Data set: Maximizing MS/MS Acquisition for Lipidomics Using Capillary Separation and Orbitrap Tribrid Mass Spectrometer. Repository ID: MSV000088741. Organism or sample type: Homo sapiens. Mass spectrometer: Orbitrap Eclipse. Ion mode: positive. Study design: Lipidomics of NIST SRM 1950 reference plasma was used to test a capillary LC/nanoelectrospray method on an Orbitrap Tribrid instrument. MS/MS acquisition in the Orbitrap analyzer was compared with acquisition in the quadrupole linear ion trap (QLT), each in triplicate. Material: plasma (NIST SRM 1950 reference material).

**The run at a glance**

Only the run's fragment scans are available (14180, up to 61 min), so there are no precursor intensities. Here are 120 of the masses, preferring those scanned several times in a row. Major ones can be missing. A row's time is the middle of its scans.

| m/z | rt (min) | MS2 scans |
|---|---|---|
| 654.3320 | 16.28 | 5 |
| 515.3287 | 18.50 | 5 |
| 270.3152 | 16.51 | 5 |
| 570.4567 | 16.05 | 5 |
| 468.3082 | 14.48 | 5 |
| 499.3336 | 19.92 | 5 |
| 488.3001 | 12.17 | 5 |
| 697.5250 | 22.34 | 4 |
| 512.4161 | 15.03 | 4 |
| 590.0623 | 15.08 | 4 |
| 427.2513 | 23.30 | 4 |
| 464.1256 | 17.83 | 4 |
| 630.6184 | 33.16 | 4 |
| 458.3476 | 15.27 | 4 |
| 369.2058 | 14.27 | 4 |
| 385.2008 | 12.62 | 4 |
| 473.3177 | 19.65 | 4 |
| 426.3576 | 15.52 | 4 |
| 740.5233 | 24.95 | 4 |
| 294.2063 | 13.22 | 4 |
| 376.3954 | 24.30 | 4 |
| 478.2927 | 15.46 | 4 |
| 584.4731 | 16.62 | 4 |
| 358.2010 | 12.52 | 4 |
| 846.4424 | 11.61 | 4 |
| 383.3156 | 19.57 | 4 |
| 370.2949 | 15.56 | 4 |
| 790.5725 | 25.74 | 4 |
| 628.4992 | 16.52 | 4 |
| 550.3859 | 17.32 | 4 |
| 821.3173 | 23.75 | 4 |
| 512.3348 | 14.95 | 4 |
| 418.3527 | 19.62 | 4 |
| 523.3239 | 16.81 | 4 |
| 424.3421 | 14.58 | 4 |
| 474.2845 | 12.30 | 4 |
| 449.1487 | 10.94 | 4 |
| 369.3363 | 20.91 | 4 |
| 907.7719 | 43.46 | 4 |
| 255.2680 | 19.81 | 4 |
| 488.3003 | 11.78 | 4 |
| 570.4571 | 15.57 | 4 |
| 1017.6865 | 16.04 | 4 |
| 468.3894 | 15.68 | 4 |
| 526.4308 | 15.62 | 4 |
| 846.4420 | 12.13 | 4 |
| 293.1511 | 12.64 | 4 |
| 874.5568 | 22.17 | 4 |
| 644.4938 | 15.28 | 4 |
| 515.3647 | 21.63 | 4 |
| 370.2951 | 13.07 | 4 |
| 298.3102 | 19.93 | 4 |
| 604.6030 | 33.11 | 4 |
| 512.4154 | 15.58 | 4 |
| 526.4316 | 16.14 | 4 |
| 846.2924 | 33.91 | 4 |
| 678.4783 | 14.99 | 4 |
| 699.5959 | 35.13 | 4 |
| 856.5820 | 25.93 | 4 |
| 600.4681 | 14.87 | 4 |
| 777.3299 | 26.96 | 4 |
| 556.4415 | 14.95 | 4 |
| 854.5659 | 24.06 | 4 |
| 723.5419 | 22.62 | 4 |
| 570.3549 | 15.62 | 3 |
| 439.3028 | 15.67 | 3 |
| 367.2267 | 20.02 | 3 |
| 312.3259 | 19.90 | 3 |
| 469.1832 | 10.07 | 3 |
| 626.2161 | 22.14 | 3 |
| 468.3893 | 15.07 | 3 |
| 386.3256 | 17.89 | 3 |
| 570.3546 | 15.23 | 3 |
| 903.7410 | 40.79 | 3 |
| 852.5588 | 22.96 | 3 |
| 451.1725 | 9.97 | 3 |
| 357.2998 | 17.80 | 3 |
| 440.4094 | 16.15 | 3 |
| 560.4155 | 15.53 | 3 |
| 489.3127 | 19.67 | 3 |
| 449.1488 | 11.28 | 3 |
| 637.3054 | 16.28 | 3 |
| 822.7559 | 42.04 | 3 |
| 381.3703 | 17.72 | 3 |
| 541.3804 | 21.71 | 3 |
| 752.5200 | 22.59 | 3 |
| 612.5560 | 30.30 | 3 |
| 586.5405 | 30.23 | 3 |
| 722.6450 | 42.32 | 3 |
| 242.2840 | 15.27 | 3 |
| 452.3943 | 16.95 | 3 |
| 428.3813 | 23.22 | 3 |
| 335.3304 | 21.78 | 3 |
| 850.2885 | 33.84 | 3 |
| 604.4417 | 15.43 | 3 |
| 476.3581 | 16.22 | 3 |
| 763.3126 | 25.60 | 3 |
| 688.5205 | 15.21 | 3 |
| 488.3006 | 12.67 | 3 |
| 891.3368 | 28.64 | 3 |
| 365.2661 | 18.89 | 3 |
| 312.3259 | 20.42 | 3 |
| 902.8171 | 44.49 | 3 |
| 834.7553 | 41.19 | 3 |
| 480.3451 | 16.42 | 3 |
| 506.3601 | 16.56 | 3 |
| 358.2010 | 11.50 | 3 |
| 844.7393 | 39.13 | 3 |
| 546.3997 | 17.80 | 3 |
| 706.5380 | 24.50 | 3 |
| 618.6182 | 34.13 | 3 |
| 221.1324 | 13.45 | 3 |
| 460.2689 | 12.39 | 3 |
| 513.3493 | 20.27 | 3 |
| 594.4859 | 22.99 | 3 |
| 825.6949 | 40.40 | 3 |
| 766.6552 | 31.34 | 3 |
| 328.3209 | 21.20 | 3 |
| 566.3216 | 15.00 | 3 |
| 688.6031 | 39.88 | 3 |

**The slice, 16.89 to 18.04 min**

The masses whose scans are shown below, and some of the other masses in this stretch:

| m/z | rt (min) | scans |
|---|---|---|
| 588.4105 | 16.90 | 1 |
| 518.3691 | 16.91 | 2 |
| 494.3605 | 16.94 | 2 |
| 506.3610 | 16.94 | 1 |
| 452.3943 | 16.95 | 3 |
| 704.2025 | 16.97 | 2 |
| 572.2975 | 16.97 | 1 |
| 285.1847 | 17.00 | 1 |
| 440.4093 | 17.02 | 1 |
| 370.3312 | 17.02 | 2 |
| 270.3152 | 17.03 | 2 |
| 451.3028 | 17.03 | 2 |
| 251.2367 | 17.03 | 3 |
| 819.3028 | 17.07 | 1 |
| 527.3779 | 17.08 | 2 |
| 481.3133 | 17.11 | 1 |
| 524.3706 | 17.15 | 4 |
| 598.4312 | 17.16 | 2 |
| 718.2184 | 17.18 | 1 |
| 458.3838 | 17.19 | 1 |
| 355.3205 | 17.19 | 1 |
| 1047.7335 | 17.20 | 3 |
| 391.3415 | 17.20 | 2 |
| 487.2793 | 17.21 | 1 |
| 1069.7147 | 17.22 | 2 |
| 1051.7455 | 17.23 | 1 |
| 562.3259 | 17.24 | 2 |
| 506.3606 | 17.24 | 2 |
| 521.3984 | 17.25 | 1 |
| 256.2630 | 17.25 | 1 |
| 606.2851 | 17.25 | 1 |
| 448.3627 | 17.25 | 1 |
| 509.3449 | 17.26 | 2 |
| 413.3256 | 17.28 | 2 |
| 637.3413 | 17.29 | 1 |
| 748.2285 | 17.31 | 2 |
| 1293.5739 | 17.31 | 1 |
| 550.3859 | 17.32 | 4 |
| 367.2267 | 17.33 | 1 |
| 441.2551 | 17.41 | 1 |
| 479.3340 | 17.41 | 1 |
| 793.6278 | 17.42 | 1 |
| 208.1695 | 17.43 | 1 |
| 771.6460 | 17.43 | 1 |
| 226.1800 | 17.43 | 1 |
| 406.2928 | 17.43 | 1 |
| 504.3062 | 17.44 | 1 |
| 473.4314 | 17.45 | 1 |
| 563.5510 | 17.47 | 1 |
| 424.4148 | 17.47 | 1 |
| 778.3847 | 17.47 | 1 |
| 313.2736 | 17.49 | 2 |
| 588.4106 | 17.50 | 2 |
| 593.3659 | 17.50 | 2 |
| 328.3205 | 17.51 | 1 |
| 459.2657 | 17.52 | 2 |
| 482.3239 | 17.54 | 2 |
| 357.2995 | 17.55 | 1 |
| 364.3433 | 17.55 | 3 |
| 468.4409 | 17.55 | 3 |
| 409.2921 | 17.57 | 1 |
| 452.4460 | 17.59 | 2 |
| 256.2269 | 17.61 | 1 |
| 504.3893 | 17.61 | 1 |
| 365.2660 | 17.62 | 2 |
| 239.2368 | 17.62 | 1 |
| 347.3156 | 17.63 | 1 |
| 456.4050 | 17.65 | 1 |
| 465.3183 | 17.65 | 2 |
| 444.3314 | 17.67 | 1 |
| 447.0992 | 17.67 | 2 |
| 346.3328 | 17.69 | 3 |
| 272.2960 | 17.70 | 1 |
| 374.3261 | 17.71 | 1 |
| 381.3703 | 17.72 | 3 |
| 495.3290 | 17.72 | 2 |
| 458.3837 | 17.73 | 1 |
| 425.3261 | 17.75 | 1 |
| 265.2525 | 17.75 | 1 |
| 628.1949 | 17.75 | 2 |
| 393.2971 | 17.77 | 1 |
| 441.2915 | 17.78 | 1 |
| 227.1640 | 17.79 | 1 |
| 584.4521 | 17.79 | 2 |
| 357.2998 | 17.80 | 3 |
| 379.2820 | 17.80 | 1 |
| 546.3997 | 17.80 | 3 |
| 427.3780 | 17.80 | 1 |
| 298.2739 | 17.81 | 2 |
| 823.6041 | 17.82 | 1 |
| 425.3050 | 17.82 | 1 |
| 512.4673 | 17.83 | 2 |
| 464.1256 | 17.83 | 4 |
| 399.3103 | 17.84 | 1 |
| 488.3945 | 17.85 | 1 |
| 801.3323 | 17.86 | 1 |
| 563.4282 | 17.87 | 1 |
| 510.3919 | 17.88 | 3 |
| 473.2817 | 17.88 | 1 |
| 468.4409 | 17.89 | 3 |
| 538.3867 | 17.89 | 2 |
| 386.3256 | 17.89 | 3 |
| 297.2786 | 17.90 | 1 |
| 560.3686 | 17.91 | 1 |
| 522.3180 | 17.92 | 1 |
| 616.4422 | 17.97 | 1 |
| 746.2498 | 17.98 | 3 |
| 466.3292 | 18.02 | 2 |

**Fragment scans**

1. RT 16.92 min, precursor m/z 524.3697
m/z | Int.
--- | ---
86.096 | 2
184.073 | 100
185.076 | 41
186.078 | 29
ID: Composition C26H55NO7P+; not identified further. Class: Glycerophospholipids. Another ion of the same compound would help confirm this.
Peaks: 184.073 C5H15NO4P+

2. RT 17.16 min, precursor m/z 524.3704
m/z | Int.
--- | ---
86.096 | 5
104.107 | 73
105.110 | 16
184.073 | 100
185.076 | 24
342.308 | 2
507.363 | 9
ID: lysophosphatidylcholine; LPC 18:0; C26H54NO7P; [M+H]+.
Peaks: 86.096 C5H12N+; 104.107 C5H14NO+; 184.073 C5H15NO4P+

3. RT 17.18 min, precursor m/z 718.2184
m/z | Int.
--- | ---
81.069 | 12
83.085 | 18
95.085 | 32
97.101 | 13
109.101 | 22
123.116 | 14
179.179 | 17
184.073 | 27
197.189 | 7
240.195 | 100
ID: The ion is best explained as C30H40NO19+.
Peaks: 81.069 C6H9+; 83.085 C6H11+; 95.085 C7H11+; 97.101 C7H13+; 109.101 C8H13+; 123.116 C9H15+; 179.179 C13H23+; 197.189 C13H25O+; 240.195 C14H26NO2+

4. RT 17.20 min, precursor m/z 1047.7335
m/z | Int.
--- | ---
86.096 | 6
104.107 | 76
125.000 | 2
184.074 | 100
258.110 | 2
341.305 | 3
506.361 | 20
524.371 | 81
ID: Composition C52H109N2O14P2+; not identified further. Class: Glycerophospholipids.
Peaks: 86.096 C5H12N+; 104.107 C5H14NO+; 184.074 C5H15NO4P+

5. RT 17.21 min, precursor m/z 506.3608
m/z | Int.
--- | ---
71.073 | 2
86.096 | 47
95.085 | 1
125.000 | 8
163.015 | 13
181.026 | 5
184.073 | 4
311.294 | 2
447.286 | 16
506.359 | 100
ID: Composition C26H53NO6P+; not identified further. Class: Glycerophospholipids. May be an in-source fragment.
Peaks: 86.096 C5H12N+; 125.000 C2H6O4P+; 163.015 C5H8O4P+; 181.026 C5H10O5P+; 184.073 C5H15NO4P+; 447.286 C23H44O6P+; 506.359 C26H53NO6P+ (precursor)

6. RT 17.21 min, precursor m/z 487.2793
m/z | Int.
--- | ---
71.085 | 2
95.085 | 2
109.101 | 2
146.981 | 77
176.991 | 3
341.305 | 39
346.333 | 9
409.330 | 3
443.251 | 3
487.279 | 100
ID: Composition C23H45NaO7P+; not identified further. Class: Glycerophospholipids. May be an in-source fragment.
Peaks: 146.981 C2H5NaO4P+; 341.305 C21H41O3+; 443.251 C21H41NaO6P+; 487.279 C23H45NaO7P+ (precursor)

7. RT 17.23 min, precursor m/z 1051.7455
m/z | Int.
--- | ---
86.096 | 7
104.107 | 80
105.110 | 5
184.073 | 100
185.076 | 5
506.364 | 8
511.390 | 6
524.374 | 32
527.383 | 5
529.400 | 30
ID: Low-mass fragments fit 104.107 C5H14NO+, 86.096 C5H12N+.

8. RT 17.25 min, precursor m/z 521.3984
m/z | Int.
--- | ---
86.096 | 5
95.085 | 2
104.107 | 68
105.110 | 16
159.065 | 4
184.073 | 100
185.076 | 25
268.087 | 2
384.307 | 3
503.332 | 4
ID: Formula candidates: C27H57N2O5S+ 0.09. Low-mass fragments fit 104.107 C5H14NO+, 86.096 C5H12N+.

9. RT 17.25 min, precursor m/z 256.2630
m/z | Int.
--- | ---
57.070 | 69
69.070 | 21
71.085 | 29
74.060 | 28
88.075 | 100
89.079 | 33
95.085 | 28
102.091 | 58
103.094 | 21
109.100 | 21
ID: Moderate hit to Palmitamide, CCCCCCCCCCCCCCCC(N)=O; C16H33NO as [M+H]+. The formula is firmer than the structure. Chain isomers are possible. Belongs to Lipids and lipid-like molecules > Fatty Acyls.
Peaks: 57.070 C4H9+; 69.070 C5H9+; 71.085 C5H11+; 74.060 C3H8NO+; 88.075 C4H10NO+; 95.085 C7H11+; 102.091 C5H12NO+; 109.100 C8H13+

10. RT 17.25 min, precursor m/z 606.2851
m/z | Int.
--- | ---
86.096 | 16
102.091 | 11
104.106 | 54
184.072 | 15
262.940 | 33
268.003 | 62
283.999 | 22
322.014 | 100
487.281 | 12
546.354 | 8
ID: Low-mass fragments fit 104.106 C5H14NO+, 102.091 C5H12NO+, 86.096 C5H12N+.

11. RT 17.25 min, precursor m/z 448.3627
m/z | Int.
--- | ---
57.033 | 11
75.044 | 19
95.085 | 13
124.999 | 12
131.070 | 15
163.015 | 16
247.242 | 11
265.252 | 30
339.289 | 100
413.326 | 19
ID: Ion C24H50NO6+, likely [M+NH4]+ of C24H46O6; structure open. Class: Glycerolipids.
Peaks: 57.033 C3H5O+; 75.044 C3H7O2+; 95.085 C7H11+; 131.070 C6H11O3+; 339.289 C21H39O3+; 413.326 C24H45O5+

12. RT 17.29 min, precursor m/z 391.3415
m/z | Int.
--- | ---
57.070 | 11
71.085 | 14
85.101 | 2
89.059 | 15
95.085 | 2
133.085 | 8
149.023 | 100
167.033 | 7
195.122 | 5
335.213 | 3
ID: Ion formula probably C22H47O5+.

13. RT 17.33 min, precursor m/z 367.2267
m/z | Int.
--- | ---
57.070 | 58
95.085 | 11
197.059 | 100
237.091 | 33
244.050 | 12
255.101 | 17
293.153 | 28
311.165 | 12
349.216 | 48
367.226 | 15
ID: Composition C24H31O3+; not identified further.
Peaks: 57.070 C4H9+; 95.085 C7H11+; 197.059 C13H9O2+; 237.091 C16H13O2+; 255.101 C16H15O3+; 293.153 C20H21O2+; 349.216 C24H29O2+; 367.226 C24H31O3+ (precursor)

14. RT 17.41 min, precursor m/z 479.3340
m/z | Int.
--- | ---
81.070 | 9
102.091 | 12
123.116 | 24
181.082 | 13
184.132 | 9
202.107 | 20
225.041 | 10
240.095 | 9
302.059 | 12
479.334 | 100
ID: Low-mass fragments fit 123.116 C9H15+, 102.091 C5H12NO+, 81.070 C6H9+.

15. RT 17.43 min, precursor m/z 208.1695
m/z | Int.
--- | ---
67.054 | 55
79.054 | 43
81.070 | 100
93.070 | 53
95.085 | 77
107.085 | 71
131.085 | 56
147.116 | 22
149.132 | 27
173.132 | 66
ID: Composition C13H22NO+; not identified further.
Peaks: 67.054 C5H7+; 79.054 C6H7+; 81.070 C6H9+; 93.070 C7H9+; 95.085 C7H11+; 107.085 C8H11+; 131.085 C10H11+; 147.116 C11H15+; 149.132 C11H17+; 173.132 C13H17+

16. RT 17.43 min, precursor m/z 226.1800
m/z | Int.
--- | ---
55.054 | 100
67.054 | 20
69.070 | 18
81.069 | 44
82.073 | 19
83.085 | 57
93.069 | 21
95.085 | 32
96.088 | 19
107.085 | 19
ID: Composition C13H24NO2+; not identified further.
Peaks: 55.054 C4H7+; 67.054 C5H7+; 69.070 C5H9+; 81.069 C6H9+; 83.085 C6H11+; 93.069 C7H9+; 95.085 C7H11+; 107.085 C8H11+

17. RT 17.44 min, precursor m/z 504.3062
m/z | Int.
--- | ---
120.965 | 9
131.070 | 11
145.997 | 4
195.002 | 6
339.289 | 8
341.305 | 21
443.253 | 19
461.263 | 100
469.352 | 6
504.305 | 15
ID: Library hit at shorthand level: LPE 18:0 | C23H48NO7P | [M+Na]+. (lysophosphatidylethanolamine).
Peaks: 145.997 C2H6NNaO3P+; 195.002 C3H9NaO6P+; 341.305 C21H41O3+; 443.253 C21H41NaO6P+; 461.263 C21H43NaO7P+; 504.305 C23H48NNaO7P+ (precursor)

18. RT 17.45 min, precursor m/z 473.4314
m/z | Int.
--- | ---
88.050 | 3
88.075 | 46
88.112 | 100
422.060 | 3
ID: Formula candidates: C27H57N2O4+ 0.69. Assuming C27H57N2O4+: fragments: 88.112 C5H14N+, 88.075 C4H10NO+.

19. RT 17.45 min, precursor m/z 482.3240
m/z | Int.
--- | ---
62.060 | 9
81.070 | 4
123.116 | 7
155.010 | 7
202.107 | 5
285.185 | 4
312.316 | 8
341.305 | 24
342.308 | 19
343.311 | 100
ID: Composition C23H49NO7P+; not identified further. Class: Glycerophospholipids.
Peaks: 62.060 C2H8NO+; 81.070 C6H9+; 123.116 C9H15+; 155.010 C3H8O5P+; 202.107 C9H16NO4+; 341.305 C21H41O3+

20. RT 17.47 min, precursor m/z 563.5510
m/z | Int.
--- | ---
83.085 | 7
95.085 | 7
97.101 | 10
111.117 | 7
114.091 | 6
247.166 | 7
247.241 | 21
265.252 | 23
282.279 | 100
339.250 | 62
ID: Composition C36H71N2O2+; not identified further. Class: Fatty Acyls.
Peaks: 83.085 C6H11+; 95.085 C7H11+; 97.101 C7H13+; 111.117 C8H15+; 114.091 C6H12NO+; 247.241 C18H31+; 265.252 C18H33O+; 282.279 C18H36NO+

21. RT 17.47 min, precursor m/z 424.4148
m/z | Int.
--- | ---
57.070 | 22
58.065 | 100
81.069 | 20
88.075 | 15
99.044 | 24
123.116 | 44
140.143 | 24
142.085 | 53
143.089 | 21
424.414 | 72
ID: Ion formula probably C27H54NO2+.
Peaks: 57.070 C4H9+; 58.065 C3H8N+; 81.069 C6H9+; 88.075 C4H10NO+; 99.044 C5H7O2+; 123.116 C9H15+; 140.143 C9H18N+; 142.085 C7H12NO2+; 424.414 C27H54NO2+ (precursor)
Possible structures for C27H53NO2 [M+H]+ (probability): (2,2,6,6-tetramethylpiperidin-4-yl) octadecanoate, CCCCCCCCCCCCCCCCCC(=O)OC1CC(C)(C)NC(C)(C)C1 (21%); CC(CCC(C(=O)OC1CC(C)(C)NC(C)(C)C1)C(C)CC(C)(C)C)CC(C)(C)C (3%); something else (76%)

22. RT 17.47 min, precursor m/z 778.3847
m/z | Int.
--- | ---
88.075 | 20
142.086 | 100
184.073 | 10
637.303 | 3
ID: Low-mass fragments fit 142.086 C7H12NO2+, 88.075 C4H10NO+.

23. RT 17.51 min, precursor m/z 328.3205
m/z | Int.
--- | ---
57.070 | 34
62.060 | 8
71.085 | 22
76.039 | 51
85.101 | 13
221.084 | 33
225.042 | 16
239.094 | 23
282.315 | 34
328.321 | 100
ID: Ion C20H42NO2+, likely [M+H]+ of C20H41NO2; structure open. Class: Carboxylic acids and derivatives.
Peaks: 57.070 C4H9+; 62.060 C2H8NO+; 71.085 C5H11+; 76.039 C2H6NO2+; 85.101 C6H13+; 282.315 C19H40N+; 328.321 C20H42NO2+ (precursor)
Possible structures for C20H41NO2 [M+H]+ (probability): 2-(octadecylamino)acetic acid, CCCCCCCCCCCCCCCCCCNCC(=O)O (21%); something else (79%)

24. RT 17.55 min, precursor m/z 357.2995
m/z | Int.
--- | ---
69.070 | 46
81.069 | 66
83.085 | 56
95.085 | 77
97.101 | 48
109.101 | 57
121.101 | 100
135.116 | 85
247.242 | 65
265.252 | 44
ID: Lipid MG 18:1 (C21H40O4, [M+H]+); chains and positions are not fixed.
Peaks: 69.070 C5H9+; 81.069 C6H9+; 83.085 C6H11+; 95.085 C7H11+; 97.101 C7H13+; 109.101 C8H13+; 121.101 C9H13+; 135.116 C10H15+; 247.242 C18H31+; 265.252 C18H33O+

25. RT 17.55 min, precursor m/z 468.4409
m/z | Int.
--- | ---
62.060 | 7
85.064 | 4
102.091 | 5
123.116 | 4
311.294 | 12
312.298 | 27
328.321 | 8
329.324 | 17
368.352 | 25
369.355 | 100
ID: Ion formula probably C29H58NO3+. Much of the strong signal is not assigned to this ion.

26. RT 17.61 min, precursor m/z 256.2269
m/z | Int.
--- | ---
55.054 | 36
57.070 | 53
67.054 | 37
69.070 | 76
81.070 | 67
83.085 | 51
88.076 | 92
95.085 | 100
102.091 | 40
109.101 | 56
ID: Ion formula probably C15H30NO2+. The call may need more than this one scan.
Peaks: 55.054 C4H7+; 57.070 C4H9+; 67.054 C5H7+; 69.070 C5H9+; 81.070 C6H9+; 83.085 C6H11+; 88.076 C4H10NO+; 95.085 C7H11+; 102.091 C5H12NO+; 109.101 C8H13+

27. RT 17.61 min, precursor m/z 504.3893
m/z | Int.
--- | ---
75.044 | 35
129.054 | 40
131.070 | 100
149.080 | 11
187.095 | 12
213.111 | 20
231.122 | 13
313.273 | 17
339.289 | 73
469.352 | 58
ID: Ion C27H54NO7+, likely [M+NH4]+ of C27H50O7; structure open. Class: Glycerolipids.
Peaks: 75.044 C3H7O2+; 129.054 C6H9O3+; 131.070 C6H11O3+; 149.080 C6H13O4+; 187.095 C9H15O4+; 213.111 C11H17O4+; 231.122 C11H19O5+; 313.273 C19H37O3+; 339.289 C21H39O3+; 469.352 C27H49O6+

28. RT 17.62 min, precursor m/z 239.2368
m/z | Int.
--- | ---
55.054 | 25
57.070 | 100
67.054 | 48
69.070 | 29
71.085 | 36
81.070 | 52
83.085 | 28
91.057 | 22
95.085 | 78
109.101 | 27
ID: Composition C16H31O+; not identified further. Class: Fatty Acyls.
Peaks: 55.054 C4H7+; 57.070 C4H9+; 67.054 C5H7+; 69.070 C5H9+; 71.085 C5H11+; 81.070 C6H9+; 83.085 C6H11+; 95.085 C7H11+; 109.101 C8H13+

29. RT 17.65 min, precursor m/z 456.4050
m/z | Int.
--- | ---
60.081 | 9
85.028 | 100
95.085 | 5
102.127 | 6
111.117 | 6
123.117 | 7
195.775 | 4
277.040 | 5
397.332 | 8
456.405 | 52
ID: Fragments are those of a acylcarnitine. Mass fits CAR 20:0, C27H53NO4, as [M+H]+.
Peaks: 60.081 C3H10N+; 85.028 C4H5O2+; 95.085 C7H11+; 102.127 C6H16N+; 111.117 C8H15+; 123.117 C9H15+; 456.405 C27H54NO4+ (precursor)

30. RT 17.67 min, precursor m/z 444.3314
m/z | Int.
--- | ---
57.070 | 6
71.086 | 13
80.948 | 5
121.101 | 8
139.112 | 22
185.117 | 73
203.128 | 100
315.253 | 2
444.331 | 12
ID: Ion C24H46NO6+, likely [M+NH4]+ of C24H42O6; structure open.
Peaks: 57.070 C4H9+; 71.086 C5H11+; 121.101 C9H13+; 139.112 C9H15O+; 185.117 C10H17O3+; 203.128 C10H19O4+; 444.331 C24H46NO6+ (precursor)

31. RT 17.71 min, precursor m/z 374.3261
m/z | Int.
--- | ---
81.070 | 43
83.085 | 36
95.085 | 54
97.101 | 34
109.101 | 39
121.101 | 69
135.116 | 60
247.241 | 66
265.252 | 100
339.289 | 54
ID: MG 18:1, C21H40O4, [M+NH4]+ (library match). Compound class: monoacylglycerol.
Peaks: 81.070 C6H9+; 83.085 C6H11+; 95.085 C7H11+; 97.101 C7H13+; 109.101 C8H13+; 121.101 C9H13+; 135.116 C10H15+; 247.241 C18H31+; 265.252 C18H33O+; 339.289 C21H39O3+

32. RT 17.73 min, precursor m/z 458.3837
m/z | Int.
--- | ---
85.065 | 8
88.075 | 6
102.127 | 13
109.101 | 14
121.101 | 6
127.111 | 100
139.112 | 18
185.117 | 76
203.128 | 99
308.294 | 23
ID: Formula only (level 4): ion C26H52NO5+; adduct uncertain.
Peaks: 85.065 C5H9O+; 109.101 C8H13+; 121.101 C9H13+; 127.111 C8H15O+; 139.112 C9H15O+; 185.117 C10H17O3+; 203.128 C10H19O4+; 308.294 C20H38NO+

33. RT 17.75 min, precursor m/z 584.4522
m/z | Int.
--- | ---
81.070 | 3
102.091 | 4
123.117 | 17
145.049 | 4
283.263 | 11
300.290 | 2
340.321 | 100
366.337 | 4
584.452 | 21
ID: Ion C33H62NO7+, likely [M+H]+ of C33H61NO7; structure open. Class: Fatty Acyls.
Peaks: 123.117 C9H15+; 283.263 C18H35O2+; 340.321 C21H42NO2+; 584.452 C33H62NO7+ (precursor)
Possible structures for C33H61NO7 [M+H]+ (probability): CCCCCCCCCCCCCCCC(=O)OCCN1C(C)(C)CC(OC(=O)CCC(=O)OCCO)CC1(C)C (in silico) (19%); something else (81%)

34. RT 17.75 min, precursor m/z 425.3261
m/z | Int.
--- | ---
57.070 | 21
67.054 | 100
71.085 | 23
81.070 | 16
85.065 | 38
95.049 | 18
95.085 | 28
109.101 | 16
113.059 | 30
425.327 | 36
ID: Composition C25H45O5+; not identified further.
Peaks: 57.070 C4H9+; 67.054 C5H7+; 71.085 C5H11+; 81.070 C6H9+; 85.065 C5H9O+; 95.049 C6H7O+; 95.085 C7H11+; 109.101 C8H13+; 113.059 C6H9O2+; 425.327 C25H45O5+ (precursor)

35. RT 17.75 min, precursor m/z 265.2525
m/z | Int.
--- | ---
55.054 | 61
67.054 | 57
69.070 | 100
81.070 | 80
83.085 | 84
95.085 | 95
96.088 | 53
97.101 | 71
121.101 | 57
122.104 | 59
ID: Composition C18H33O+; not identified further. Class: Fatty Acyls. May be an in-source fragment.
Peaks: 55.054 C4H7+; 67.054 C5H7+; 69.070 C5H9+; 81.070 C6H9+; 83.085 C6H11+; 95.085 C7H11+; 97.101 C7H13+; 121.101 C9H13+

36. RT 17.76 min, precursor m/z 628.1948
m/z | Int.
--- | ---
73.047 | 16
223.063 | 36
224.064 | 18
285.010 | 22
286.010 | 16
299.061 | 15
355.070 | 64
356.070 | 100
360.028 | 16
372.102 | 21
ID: Likely siloxane background ion.

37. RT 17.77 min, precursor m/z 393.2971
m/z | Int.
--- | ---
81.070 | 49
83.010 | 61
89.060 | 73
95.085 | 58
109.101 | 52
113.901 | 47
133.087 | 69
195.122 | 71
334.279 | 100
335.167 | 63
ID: Ion formula probably C22H42NaO4+. The call may need more than this one scan. Much of the strong signal is not assigned to this ion.

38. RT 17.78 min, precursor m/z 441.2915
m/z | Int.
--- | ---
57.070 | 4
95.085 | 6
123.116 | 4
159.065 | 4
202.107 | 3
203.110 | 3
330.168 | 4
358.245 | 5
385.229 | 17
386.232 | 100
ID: Mass differences fit C4H8 to 385.229. Low-mass fragments fit 95.085 C7H11+.

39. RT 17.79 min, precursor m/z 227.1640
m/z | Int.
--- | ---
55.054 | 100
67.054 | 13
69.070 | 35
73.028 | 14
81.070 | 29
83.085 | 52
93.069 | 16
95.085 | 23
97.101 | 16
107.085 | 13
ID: Composition C13H23O3+; not identified further.
Peaks: 55.054 C4H7+; 67.054 C5H7+; 69.070 C5H9+; 73.028 C3H5O2+; 81.070 C6H9+; 83.085 C6H11+; 93.069 C7H9+; 95.085 C7H11+; 97.101 C7H13+; 107.085 C8H11+

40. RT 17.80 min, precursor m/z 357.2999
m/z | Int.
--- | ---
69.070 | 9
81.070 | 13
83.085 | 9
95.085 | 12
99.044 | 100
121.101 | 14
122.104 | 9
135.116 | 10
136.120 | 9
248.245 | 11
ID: Ion C21H41O4+, likely [M+H]+ of C21H40O4; structure open.
Peaks: 69.070 C5H9+; 81.070 C6H9+; 83.085 C6H11+; 95.085 C7H11+; 99.044 C5H7O2+; 121.101 C9H13+; 135.116 C10H15+

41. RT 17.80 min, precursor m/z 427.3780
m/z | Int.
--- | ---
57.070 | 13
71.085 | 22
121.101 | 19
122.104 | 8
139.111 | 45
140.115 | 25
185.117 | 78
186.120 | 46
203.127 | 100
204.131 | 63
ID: Ion C26H51O4+, likely [M+H]+ of C26H50O4; structure open. Class: Fatty Acyls.
Peaks: 57.070 C4H9+; 71.085 C5H11+; 121.101 C9H13+; 139.111 C9H15O+; 185.117 C10H17O3+; 203.127 C10H19O4+
Possible structures for C26H50O4 [M+H]+ (probability): bis (2ethylhexyl) sebacate, CCCCC(CC)COC(=O)CCCCCCCCC(=O)OCC(CC)CCCC (10%); Dioctyl sebacate, CCCCCCCCOC(=O)CCCCCCCCC(=O)OCCCCCCCC (10%); bis(6-methylheptyl) decanedioate, CC(C)CCCCCOC(=O)CCCCCCCCC(=O)OCCCCCC(C)C (3%); something else (77%)

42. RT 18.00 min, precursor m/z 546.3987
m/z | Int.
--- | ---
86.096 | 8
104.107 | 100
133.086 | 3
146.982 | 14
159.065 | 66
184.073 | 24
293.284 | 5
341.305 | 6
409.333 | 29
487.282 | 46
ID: Low-mass fragments fit 159.065 C7H11O4+, 104.107 C5H14NO+, 86.096 C5H12N+.

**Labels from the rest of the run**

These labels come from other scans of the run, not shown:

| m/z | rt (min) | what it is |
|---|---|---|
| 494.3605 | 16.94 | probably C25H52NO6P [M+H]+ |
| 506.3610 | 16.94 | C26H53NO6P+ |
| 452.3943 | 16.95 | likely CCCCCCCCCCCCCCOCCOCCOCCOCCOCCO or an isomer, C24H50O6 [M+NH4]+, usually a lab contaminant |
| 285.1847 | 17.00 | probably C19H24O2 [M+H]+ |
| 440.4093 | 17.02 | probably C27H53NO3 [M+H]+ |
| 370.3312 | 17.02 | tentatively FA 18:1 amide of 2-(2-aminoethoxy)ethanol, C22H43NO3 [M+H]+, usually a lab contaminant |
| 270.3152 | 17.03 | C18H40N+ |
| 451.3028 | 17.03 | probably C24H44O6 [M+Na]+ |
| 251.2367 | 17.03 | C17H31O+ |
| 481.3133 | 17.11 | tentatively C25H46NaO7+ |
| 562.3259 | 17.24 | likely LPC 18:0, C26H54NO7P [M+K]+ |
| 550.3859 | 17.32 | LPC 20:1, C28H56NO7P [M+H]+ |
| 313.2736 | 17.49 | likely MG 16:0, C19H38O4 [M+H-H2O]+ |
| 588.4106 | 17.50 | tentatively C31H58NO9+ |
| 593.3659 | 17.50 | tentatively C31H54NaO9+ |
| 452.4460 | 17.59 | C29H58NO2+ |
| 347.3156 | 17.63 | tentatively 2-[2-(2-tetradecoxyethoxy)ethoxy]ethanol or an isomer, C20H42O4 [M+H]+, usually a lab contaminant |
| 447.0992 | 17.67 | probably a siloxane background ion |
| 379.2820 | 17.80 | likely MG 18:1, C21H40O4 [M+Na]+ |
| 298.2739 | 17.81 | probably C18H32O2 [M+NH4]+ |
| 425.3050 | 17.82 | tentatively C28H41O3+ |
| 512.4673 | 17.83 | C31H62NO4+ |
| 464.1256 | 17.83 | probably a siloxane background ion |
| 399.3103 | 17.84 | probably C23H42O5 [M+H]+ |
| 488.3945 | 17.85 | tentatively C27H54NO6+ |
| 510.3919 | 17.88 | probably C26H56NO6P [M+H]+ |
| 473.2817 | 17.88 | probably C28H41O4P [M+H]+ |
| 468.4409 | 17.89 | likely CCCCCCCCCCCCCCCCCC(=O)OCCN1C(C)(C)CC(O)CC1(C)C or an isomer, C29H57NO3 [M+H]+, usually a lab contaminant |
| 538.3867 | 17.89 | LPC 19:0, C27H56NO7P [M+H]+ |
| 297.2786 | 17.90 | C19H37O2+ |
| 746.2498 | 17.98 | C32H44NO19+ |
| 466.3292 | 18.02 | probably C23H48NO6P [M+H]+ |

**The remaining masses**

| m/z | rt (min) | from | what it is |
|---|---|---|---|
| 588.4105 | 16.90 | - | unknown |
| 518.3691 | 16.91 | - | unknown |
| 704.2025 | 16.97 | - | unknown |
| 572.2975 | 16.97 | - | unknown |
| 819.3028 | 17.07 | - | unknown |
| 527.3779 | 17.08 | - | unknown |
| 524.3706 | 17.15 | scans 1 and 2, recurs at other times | LPC 18:0, C26H54NO7P [M+H]+ (perhaps background, or a peak's tail) |
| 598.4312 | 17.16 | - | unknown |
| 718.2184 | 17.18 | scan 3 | C30H40NO19+ |
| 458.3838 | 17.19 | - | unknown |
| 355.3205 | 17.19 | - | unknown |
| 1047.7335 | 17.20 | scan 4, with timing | probably [2M+H]+ of the molecule that gives 562.3259 (likely LPC 18:0) |
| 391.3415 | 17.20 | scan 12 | tentatively C22H47O5+ |
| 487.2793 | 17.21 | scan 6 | C23H45NaO7P+ |
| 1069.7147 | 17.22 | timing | probably [2M+Na]+ of the molecule that gives 562.3259 (likely LPC 18:0) |
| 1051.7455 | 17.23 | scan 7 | unknown |
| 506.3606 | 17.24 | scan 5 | C26H53NO6P+ |
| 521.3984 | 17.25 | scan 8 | unknown |
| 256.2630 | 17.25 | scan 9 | tentatively Palmitamide or an isomer, C16H33NO [M+H]+, usually a lab contaminant |
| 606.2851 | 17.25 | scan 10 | unknown |
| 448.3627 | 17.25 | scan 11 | probably C24H46O6 [M+NH4]+ |
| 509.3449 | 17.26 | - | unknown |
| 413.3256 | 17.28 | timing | probably [M+H-H2O]+ of the molecule that gives 448.3627 (C24H46O6) |
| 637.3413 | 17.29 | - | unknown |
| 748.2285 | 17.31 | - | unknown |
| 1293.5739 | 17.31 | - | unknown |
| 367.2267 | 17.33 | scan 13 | C24H31O3+ |
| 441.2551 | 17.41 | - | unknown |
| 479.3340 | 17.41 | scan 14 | unknown |
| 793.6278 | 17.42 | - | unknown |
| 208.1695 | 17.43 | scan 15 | C13H22NO+ |
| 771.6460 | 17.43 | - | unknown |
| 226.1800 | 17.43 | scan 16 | C13H24NO2+ |
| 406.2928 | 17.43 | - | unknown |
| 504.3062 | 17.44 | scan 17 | putatively LPE 18:0, C23H48NO7P [M+Na]+ |
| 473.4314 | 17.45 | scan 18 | unknown |
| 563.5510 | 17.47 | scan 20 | C36H71N2O2+ |
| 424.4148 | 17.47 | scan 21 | tentatively C27H54NO2+ |
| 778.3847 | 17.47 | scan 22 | unknown |
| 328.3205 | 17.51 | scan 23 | probably C20H41NO2 [M+H]+ |
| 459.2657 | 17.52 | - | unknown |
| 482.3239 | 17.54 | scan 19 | C23H49NO7P+ |
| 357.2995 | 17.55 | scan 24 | MG 18:1, C21H40O4 [M+H]+ |
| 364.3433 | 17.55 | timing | probably [M+NH4]+ of the molecule that gives 347.3156 (tentatively 2-[2-(2-tetradecoxyethoxy)ethoxy]ethanol or an isomer), usually a lab contaminant |
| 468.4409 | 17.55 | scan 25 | tentatively C29H58NO3+ (the spectrum may be mixed) |
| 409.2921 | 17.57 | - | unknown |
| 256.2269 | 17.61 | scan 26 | tentatively C15H30NO2+ |
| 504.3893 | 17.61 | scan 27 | probably C27H50O7 [M+NH4]+ |
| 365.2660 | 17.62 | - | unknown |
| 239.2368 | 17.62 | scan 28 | C16H31O+ |
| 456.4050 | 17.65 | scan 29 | CAR 20:0, C27H53NO4 [M+H]+ |
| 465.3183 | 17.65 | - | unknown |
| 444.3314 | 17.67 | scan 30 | probably C24H42O6 [M+NH4]+ |
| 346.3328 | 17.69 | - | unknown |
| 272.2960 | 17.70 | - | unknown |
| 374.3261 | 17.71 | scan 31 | putatively MG 18:1, C21H40O4 [M+NH4]+ |
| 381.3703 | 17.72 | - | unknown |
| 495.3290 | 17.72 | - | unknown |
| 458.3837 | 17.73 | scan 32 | C26H52NO5+ |
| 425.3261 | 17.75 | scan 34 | C25H45O5+ |
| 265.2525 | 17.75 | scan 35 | C18H33O+ |
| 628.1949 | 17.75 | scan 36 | probably a siloxane background ion |
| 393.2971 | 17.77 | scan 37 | tentatively C22H42NaO4+ (the spectrum may be mixed) |
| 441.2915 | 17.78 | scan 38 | unknown |
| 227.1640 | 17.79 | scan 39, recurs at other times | C13H23O3+ (perhaps background, or a peak's tail) |
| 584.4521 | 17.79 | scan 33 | probably C33H61NO7 [M+H]+ |
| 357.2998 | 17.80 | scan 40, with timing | probably [M+H]+ of the molecule that gives 379.2820 (likely MG 18:1) |
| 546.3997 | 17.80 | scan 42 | unknown |
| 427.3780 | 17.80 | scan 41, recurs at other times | probably C26H50O4 [M+H]+ (perhaps background, or a peak's tail) |
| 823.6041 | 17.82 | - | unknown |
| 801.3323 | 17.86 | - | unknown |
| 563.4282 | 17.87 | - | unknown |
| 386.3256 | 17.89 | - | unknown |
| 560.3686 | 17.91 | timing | probably [M+Na]+ of the molecule that gives 538.3867 (LPC 19:0) |
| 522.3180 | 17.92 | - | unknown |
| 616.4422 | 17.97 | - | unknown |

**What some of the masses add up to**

- At 17.24 min, 3 masses probably come from one molecule, likely LPC 18:0 (C26H54NO7P): 562.3259 [M+K]+, 1047.7335 [2M+H]+ and 1069.7147 [2M+Na]+.
- At 17.25 min, 2 masses probably come from one molecule, C24H46O6: 448.3627 [M+NH4]+ and 413.3256 [M+H-H2O]+.
- At 17.63 min, 2 masses probably come from one molecule, tentatively 2-[2-(2-tetradecoxyethoxy)ethoxy]ethanol or an isomer (C20H42O4), usually a lab contaminant: 347.3156 [M+H]+ and 364.3433 [M+NH4]+.
- At 17.80 min, 2 masses probably come from one molecule, likely MG 18:1 (C21H40O4): 379.2820 [M+Na]+ and 357.2998 [M+H]+.
- At 17.89 min, 2 masses probably come from one molecule, LPC 19:0 (C27H56NO7P): 538.3867 [M+H]+ and 560.3686 [M+Na]+.